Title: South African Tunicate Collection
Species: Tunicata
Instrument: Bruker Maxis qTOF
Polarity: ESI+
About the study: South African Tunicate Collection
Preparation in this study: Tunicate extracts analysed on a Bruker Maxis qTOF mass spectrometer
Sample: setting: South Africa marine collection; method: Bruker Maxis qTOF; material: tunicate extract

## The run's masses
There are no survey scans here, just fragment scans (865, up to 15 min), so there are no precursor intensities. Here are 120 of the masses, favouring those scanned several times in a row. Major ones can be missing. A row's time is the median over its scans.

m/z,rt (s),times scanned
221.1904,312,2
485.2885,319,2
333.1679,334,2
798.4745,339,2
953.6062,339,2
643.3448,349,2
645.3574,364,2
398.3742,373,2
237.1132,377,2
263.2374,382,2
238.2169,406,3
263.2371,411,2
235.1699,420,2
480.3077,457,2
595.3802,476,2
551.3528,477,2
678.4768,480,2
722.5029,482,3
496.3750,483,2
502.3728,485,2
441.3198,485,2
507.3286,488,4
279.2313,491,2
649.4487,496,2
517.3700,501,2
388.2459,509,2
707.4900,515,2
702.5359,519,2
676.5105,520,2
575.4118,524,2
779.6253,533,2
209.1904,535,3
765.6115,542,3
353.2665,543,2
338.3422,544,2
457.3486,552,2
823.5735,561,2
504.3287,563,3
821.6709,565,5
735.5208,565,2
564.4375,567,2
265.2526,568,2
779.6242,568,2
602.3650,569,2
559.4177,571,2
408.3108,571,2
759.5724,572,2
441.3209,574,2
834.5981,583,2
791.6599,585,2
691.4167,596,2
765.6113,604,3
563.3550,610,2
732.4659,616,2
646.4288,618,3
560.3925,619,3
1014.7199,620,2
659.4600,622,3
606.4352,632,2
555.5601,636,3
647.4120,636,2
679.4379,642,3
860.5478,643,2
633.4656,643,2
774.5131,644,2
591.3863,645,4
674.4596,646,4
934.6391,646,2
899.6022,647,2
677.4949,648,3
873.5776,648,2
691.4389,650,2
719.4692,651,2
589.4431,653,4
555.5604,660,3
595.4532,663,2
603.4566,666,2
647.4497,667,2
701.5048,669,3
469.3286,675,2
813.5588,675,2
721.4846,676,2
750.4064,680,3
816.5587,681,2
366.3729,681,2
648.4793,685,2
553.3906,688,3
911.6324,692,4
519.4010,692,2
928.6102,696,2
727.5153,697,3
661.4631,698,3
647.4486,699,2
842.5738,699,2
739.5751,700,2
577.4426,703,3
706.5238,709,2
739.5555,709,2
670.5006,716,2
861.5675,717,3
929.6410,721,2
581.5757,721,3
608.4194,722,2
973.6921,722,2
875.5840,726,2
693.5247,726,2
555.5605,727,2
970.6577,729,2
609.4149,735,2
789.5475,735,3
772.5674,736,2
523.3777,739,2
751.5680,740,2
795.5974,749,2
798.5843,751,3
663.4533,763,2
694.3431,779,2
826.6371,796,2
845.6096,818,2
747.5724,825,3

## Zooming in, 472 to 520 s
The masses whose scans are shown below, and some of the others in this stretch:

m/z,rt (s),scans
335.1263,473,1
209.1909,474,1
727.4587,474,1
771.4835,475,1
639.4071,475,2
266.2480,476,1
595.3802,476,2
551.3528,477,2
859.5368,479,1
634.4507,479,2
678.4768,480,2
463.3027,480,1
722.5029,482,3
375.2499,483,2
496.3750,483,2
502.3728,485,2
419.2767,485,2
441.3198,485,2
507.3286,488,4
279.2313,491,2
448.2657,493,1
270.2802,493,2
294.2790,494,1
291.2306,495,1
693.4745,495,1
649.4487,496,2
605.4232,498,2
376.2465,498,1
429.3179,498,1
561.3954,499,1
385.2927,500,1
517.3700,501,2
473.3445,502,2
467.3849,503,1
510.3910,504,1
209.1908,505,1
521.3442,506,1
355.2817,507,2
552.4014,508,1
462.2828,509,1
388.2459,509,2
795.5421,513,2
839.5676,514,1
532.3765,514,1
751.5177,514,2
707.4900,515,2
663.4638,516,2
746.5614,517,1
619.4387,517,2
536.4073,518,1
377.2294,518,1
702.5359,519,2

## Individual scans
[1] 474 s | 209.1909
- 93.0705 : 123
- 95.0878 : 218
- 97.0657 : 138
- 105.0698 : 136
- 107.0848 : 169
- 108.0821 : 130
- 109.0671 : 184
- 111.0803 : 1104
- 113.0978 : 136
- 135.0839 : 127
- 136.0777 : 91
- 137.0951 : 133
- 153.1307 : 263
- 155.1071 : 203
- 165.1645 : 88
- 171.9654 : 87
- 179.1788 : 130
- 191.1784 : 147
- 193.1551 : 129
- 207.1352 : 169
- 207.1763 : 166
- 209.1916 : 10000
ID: Ion formula probably C14H25O+. (p = 0.71).
Fragment ions: 209.1916 C14H25O+ (precursor); 191.1784 C14H23+ loss of H2O; 179.1788 C13H23+ loss of CH2O; 165.1645 C12H21+ loss of C2H4O; 137.0951 C9H13O+ loss of C5H12; 111.0803 C7H11O+ loss of C7H14; 107.0848 C8H11+ loss of C6H14O; 105.0698 C8H9+; 97.0657 C6H9O+ loss of C8H16; 93.0705 C7H9+ loss of C7H16O

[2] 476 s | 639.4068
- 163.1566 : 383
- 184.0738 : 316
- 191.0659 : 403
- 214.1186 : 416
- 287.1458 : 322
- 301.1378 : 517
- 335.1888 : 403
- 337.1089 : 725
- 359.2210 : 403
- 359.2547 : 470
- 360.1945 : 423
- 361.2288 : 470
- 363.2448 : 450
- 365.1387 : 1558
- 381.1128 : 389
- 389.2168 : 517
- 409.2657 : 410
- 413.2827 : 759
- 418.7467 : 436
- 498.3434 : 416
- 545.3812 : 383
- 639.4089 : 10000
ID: Ion formula probably C33H60NaO10+. This ion alone may not settle the call.

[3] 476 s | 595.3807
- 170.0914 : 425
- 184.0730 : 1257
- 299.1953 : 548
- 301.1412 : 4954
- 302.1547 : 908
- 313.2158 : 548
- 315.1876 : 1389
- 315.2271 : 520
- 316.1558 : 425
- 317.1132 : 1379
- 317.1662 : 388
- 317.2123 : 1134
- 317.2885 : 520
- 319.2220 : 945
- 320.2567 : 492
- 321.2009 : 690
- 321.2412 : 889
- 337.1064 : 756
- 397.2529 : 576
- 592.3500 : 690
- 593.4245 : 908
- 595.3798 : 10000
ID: Tentatively CCCCCCCCCc1ccc(OCCOCCOCCOCCOCCOCCOCCOCCO)cc1 (C31H56O9, [M+Na]+). This ion alone may not settle the call. (p = 0.55).
Fragment ions: 595.3798 C31H56NaO9+ (precursor); 317.2123 C20H29O3+

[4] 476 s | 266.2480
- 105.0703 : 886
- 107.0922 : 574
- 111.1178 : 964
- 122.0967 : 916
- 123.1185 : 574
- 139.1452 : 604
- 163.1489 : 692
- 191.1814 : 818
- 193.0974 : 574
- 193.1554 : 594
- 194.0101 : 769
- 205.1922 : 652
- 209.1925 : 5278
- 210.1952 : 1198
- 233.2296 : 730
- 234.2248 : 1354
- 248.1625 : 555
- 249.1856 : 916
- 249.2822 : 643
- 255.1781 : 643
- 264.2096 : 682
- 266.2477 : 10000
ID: Ion formula probably C17H32NO+.

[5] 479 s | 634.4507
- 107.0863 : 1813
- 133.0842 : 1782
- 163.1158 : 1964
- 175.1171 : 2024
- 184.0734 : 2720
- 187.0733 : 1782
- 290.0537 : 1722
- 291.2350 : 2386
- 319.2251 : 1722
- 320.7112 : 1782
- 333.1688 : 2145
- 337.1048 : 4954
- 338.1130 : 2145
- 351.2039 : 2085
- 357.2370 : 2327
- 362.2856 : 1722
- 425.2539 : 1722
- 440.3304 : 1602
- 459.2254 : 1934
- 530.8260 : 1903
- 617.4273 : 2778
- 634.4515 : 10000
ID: Losses from the precursor: NH3 to 617.4273. Low-mass fragments fit 107.0863 C8H11+. No formula scored well. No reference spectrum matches.

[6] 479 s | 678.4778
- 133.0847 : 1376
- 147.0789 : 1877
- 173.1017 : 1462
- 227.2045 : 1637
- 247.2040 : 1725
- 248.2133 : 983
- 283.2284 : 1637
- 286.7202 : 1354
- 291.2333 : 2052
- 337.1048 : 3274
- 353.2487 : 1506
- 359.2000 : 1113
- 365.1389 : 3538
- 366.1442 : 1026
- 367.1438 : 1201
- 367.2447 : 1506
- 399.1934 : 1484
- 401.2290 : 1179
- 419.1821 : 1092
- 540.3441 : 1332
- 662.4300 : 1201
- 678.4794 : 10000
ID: Ion formula probably C35H68NO11+.

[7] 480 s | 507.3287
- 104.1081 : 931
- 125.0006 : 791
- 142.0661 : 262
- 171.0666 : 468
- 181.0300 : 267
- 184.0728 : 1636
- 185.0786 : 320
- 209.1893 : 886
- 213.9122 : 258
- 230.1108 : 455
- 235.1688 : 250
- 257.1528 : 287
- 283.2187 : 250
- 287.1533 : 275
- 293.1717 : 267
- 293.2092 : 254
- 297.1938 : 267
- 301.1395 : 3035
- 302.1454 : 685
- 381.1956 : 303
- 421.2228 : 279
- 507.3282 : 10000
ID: Low-mass fragments fit 142.0661 C10H8N+, 104.1081 C5H14NO+. Often a marker: 104.1081 (choline); isomers are possible. No formula scored well. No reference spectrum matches.

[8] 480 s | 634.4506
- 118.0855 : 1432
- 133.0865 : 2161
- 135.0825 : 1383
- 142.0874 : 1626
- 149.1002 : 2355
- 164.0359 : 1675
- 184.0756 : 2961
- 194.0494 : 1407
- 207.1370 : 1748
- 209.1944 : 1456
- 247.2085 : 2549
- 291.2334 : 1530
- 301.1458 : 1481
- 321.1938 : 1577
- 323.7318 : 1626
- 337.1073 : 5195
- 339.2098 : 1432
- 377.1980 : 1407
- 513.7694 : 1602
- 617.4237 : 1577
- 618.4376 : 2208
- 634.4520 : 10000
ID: Losses from the precursor: NH3 to 617.4237. Low-mass fragments fit 142.0874 C7H12NO2+, 118.0855 C5H12NO2+. No formula scored well. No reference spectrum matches.

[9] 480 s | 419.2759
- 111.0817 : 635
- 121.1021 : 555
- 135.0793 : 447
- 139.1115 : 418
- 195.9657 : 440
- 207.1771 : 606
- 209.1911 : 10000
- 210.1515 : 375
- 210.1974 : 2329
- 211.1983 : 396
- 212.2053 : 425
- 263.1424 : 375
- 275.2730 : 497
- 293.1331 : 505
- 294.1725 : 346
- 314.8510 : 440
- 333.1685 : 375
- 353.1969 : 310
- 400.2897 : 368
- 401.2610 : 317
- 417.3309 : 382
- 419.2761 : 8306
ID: Low-mass fragments fit 121.1021 C9H13+, 111.0817 C7H11O+. No formula scored well. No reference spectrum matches.

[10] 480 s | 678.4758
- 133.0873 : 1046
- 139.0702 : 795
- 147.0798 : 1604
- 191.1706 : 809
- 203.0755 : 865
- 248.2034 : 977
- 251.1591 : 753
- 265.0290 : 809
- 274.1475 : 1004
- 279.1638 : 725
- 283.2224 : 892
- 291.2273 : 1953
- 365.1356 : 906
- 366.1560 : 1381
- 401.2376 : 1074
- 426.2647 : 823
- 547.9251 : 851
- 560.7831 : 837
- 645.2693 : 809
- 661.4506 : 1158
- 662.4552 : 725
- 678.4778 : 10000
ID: Ion formula probably C35H68NO11+. This scan alone may not settle the call.

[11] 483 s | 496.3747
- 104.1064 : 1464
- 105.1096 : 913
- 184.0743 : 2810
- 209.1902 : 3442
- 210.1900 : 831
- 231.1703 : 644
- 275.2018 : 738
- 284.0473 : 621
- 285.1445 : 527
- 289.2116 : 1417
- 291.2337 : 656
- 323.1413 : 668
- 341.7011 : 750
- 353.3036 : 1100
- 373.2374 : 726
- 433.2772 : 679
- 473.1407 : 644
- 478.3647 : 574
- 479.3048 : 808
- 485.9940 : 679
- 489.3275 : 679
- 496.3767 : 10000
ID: Tentatively the lipid LPC O-17:0 (C25H54NO6P, [M+H]+).

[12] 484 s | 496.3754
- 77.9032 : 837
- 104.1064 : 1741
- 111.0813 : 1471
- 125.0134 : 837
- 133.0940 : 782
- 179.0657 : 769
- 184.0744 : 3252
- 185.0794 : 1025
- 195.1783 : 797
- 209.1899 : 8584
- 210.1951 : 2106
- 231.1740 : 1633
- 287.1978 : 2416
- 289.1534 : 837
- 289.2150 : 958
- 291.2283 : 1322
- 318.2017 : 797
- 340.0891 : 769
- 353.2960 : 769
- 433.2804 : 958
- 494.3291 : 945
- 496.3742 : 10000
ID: Ion formula probably C25H55NO6P+. (p = 0.57). Likely class: Glycerophospholipids.
Fragment ions: 496.3742 C25H55NO6P+ (precursor); 231.1740 C16H23O+; 209.1899 C14H25O+; 184.0744 C5H15NO4P+; 111.0813 C7H11O+; 104.1064 C5H14NO+

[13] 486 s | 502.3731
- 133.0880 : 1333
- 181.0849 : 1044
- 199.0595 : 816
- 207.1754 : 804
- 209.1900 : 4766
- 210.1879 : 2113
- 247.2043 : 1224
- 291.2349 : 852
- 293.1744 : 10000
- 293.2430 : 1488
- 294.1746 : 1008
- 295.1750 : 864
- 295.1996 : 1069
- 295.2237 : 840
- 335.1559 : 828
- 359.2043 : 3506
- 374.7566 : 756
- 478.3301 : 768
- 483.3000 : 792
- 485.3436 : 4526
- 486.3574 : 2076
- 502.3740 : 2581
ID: Ion formula probably C27H52NO7+.

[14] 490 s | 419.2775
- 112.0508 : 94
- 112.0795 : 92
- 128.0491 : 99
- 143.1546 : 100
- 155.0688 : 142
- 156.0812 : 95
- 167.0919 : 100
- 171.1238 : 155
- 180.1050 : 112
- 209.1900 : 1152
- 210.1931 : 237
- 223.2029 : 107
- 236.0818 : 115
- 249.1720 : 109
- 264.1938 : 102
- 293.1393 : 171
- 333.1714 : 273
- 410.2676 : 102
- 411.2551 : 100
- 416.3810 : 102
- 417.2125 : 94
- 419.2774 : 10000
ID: Low-mass fragments fit 156.0812 C11H10N+, 143.1546 C8H19N2+. No formula scored well. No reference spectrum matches.

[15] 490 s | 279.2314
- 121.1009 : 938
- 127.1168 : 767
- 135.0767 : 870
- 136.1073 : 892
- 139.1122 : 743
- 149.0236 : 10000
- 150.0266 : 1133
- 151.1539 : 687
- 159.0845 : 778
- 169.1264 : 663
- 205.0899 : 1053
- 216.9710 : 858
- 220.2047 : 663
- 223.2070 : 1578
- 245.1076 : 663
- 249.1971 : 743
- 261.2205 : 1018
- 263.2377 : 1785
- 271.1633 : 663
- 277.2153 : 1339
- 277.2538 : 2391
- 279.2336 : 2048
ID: Ion formula probably C18H31O2+. Much of the strong signal is not assigned to this ion.

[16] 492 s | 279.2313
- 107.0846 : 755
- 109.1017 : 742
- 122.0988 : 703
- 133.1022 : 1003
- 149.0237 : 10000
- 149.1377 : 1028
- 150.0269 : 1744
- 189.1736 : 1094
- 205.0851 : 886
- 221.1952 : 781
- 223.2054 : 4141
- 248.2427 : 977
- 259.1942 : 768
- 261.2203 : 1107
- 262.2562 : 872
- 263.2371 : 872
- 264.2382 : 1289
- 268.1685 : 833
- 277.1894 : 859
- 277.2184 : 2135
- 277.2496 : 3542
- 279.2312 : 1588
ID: Ion formula probably C18H31O2+. Much of the strong signal is not assigned to this ion.

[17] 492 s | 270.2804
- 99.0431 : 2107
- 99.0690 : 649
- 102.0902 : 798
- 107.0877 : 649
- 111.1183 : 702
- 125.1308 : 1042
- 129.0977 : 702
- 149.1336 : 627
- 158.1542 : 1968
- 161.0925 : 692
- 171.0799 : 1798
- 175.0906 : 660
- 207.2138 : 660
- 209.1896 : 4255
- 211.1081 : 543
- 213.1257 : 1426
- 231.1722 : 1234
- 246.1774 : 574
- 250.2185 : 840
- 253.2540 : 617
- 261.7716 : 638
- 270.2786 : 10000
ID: Ion formula C17H36NO+; adduct and structure open. This scan alone may not settle the call.

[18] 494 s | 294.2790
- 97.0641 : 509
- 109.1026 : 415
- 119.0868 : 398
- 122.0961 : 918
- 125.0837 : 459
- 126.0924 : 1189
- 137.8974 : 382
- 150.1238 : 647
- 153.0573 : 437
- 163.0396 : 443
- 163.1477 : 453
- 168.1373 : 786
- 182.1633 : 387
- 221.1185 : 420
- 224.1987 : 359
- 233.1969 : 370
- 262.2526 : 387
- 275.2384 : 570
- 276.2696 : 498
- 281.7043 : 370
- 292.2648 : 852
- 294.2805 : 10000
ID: Ion formula probably C19H36NO+.

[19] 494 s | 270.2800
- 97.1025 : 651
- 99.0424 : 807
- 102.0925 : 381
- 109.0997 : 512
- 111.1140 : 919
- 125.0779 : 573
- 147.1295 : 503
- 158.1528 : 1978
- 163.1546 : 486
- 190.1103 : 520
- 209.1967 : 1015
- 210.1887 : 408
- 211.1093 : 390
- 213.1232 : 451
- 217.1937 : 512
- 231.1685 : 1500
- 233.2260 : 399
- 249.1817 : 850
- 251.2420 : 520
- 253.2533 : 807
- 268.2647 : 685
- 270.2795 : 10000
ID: Ion formula C17H36NO+; adduct and structure open. This scan alone may not settle the call.

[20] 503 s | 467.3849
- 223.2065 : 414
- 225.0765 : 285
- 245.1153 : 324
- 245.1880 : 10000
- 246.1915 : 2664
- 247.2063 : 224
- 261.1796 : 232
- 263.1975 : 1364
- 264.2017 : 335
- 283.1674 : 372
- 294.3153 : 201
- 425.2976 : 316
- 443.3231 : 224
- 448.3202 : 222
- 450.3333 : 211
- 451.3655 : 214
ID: Ion formula probably C30H52NaO2+. (p = 0.85).
Fragment ions: 263.1975 C15H28NaO2+; 245.1880 C15H26NaO+; 223.2065 C15H27O+

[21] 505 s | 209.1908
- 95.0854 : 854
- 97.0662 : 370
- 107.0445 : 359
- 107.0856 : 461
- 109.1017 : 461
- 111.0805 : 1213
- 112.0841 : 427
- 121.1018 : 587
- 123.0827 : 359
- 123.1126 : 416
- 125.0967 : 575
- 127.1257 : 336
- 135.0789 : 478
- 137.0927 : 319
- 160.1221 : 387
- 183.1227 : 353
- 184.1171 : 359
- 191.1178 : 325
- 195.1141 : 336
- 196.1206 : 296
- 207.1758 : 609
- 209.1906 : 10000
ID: Ion formula probably C14H25O+.

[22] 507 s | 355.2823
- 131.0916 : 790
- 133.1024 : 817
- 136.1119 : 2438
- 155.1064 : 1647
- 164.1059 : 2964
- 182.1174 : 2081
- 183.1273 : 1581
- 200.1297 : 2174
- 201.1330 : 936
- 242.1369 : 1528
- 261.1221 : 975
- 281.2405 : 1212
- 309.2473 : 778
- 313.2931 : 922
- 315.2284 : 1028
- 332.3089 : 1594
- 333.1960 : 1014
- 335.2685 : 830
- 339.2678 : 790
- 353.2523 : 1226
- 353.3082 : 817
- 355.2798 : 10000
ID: Low-mass fragments fit 133.1024 C10H13+. No formula scored well. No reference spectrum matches.

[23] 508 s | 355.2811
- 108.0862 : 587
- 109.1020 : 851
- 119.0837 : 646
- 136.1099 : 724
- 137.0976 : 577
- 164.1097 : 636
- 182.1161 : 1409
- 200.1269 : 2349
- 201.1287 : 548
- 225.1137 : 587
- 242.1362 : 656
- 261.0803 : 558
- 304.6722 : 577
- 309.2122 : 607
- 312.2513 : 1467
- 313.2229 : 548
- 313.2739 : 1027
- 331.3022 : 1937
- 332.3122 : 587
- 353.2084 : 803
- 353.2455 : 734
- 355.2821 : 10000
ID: Low-mass fragments fit 137.0976 C9H13O+, 109.1020 C8H13+. No formula scored well. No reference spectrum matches.

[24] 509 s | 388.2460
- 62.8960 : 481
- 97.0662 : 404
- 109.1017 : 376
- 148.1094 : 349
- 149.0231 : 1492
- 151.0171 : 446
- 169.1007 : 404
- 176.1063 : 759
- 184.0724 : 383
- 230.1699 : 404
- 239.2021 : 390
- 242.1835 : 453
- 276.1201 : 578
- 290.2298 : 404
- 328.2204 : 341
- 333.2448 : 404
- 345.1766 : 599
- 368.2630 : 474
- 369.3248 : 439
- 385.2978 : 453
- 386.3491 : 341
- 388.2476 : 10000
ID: Low-mass fragments fit 109.1017 C8H13+, 97.0662 C6H9O+. No formula scored well. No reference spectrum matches.

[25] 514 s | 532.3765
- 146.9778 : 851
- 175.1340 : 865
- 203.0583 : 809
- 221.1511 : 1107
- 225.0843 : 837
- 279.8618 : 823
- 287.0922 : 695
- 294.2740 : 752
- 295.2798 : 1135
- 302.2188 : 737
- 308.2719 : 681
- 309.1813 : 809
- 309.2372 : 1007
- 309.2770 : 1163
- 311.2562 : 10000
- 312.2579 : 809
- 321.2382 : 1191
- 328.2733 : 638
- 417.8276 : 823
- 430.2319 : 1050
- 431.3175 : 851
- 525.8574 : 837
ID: Ion formula probably C26H56NNaO6P+. This ion alone may not settle the call. (p = 0.80).
Fragment ions: 309.1813 C14H30O5P+; 175.1340 C9H19O3+

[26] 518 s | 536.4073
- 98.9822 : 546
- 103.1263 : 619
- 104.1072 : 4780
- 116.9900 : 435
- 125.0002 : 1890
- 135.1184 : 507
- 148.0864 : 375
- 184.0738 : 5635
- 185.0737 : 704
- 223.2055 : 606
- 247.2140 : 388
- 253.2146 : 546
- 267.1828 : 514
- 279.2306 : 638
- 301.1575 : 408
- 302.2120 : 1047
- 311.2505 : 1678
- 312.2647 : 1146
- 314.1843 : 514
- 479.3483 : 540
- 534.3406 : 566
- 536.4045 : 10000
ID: Tentatively the lipid LPC O-20:1 (C28H58NO6P, [M+H]+). (p = 0.64).
Fragment ions: 536.4045 C28H59NO6P+ (precursor); 479.3483 C25H52O6P+ loss of C3H7N; 279.2306 C18H31O2+; 253.2146 C16H29O2+; 223.2055 C15H27O+; 184.0738 C5H15NO4P+; 135.1184 C10H15+; 125.0002 C2H6O4P+; 104.1072 C5H14NO+

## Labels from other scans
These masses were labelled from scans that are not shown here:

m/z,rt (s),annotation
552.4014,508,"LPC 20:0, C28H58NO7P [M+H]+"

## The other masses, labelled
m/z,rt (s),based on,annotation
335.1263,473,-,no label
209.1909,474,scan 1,tentatively C14H25O+
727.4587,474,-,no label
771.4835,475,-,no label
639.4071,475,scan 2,"tentatively C33H60NaO10+, in a PEG-type series, so probably a contaminant"
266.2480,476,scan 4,tentatively C17H32NO+
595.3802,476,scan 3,"tentatively CCCCCCCCCc1ccc(OCCOCCOCCOCCOCCOCCOCCOCCO)cc1, C31H56O9 [M+Na]+, usually a lab contaminant"
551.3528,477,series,"likely an ethoxylated polymer, in a series 44.026 Da apart in neutral mass"
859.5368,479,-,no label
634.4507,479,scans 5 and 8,no label
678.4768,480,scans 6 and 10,tentatively C35H68NO11+
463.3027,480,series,"likely an ethoxylated polymer, in a series 44.026 Da apart in neutral mass"
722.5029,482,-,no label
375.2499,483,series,"likely an ethoxylated polymer, in a series 44.026 Da apart in neutral mass"
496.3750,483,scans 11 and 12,"tentatively LPC O-17:0, C25H54NO6P [M+H]+"
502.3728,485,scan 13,tentatively C27H52NO7+
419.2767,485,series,"likely an ethoxylated polymer, in a series 44.026 Da apart in neutral mass"
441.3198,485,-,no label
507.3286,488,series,"likely an ethoxylated polymer, in a series 44.026 Da apart in neutral mass"
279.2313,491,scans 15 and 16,tentatively C18H31O2+ (the spectrum may be mixed)
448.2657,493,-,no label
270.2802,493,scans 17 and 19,probably C17H36NO+
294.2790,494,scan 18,tentatively C19H36NO+
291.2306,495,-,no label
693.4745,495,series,"likely an ethoxylated polymer, in a series 44.026 Da apart in neutral mass"
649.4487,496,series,"likely an ethoxylated polymer, in a series 44.026 Da apart in neutral mass"
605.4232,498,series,"likely an ethoxylated polymer, in a series 44.026 Da apart in neutral mass"
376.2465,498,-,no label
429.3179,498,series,"likely an ethoxylated polymer, in a series 44.026 Da apart in neutral mass"
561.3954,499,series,"likely an ethoxylated polymer, in a series 44.026 Da apart in neutral mass"
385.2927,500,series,"likely an ethoxylated polymer, in a series 44.026 Da apart in neutral mass"
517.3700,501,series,"likely an ethoxylated polymer, in a series 44.026 Da apart in neutral mass"
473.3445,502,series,"likely an ethoxylated polymer, in a series 44.026 Da apart in neutral mass"
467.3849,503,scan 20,tentatively C30H52NaO2+
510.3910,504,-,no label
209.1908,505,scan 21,tentatively C14H25O+
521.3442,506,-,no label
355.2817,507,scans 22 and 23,no label
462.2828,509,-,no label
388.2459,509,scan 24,no label
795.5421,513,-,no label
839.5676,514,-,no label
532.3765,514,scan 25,tentatively C26H56NNaO6P+
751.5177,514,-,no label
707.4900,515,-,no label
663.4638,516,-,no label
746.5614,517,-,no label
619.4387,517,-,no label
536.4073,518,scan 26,"tentatively LPC O-20:1, C28H58NO6P [M+H]+"
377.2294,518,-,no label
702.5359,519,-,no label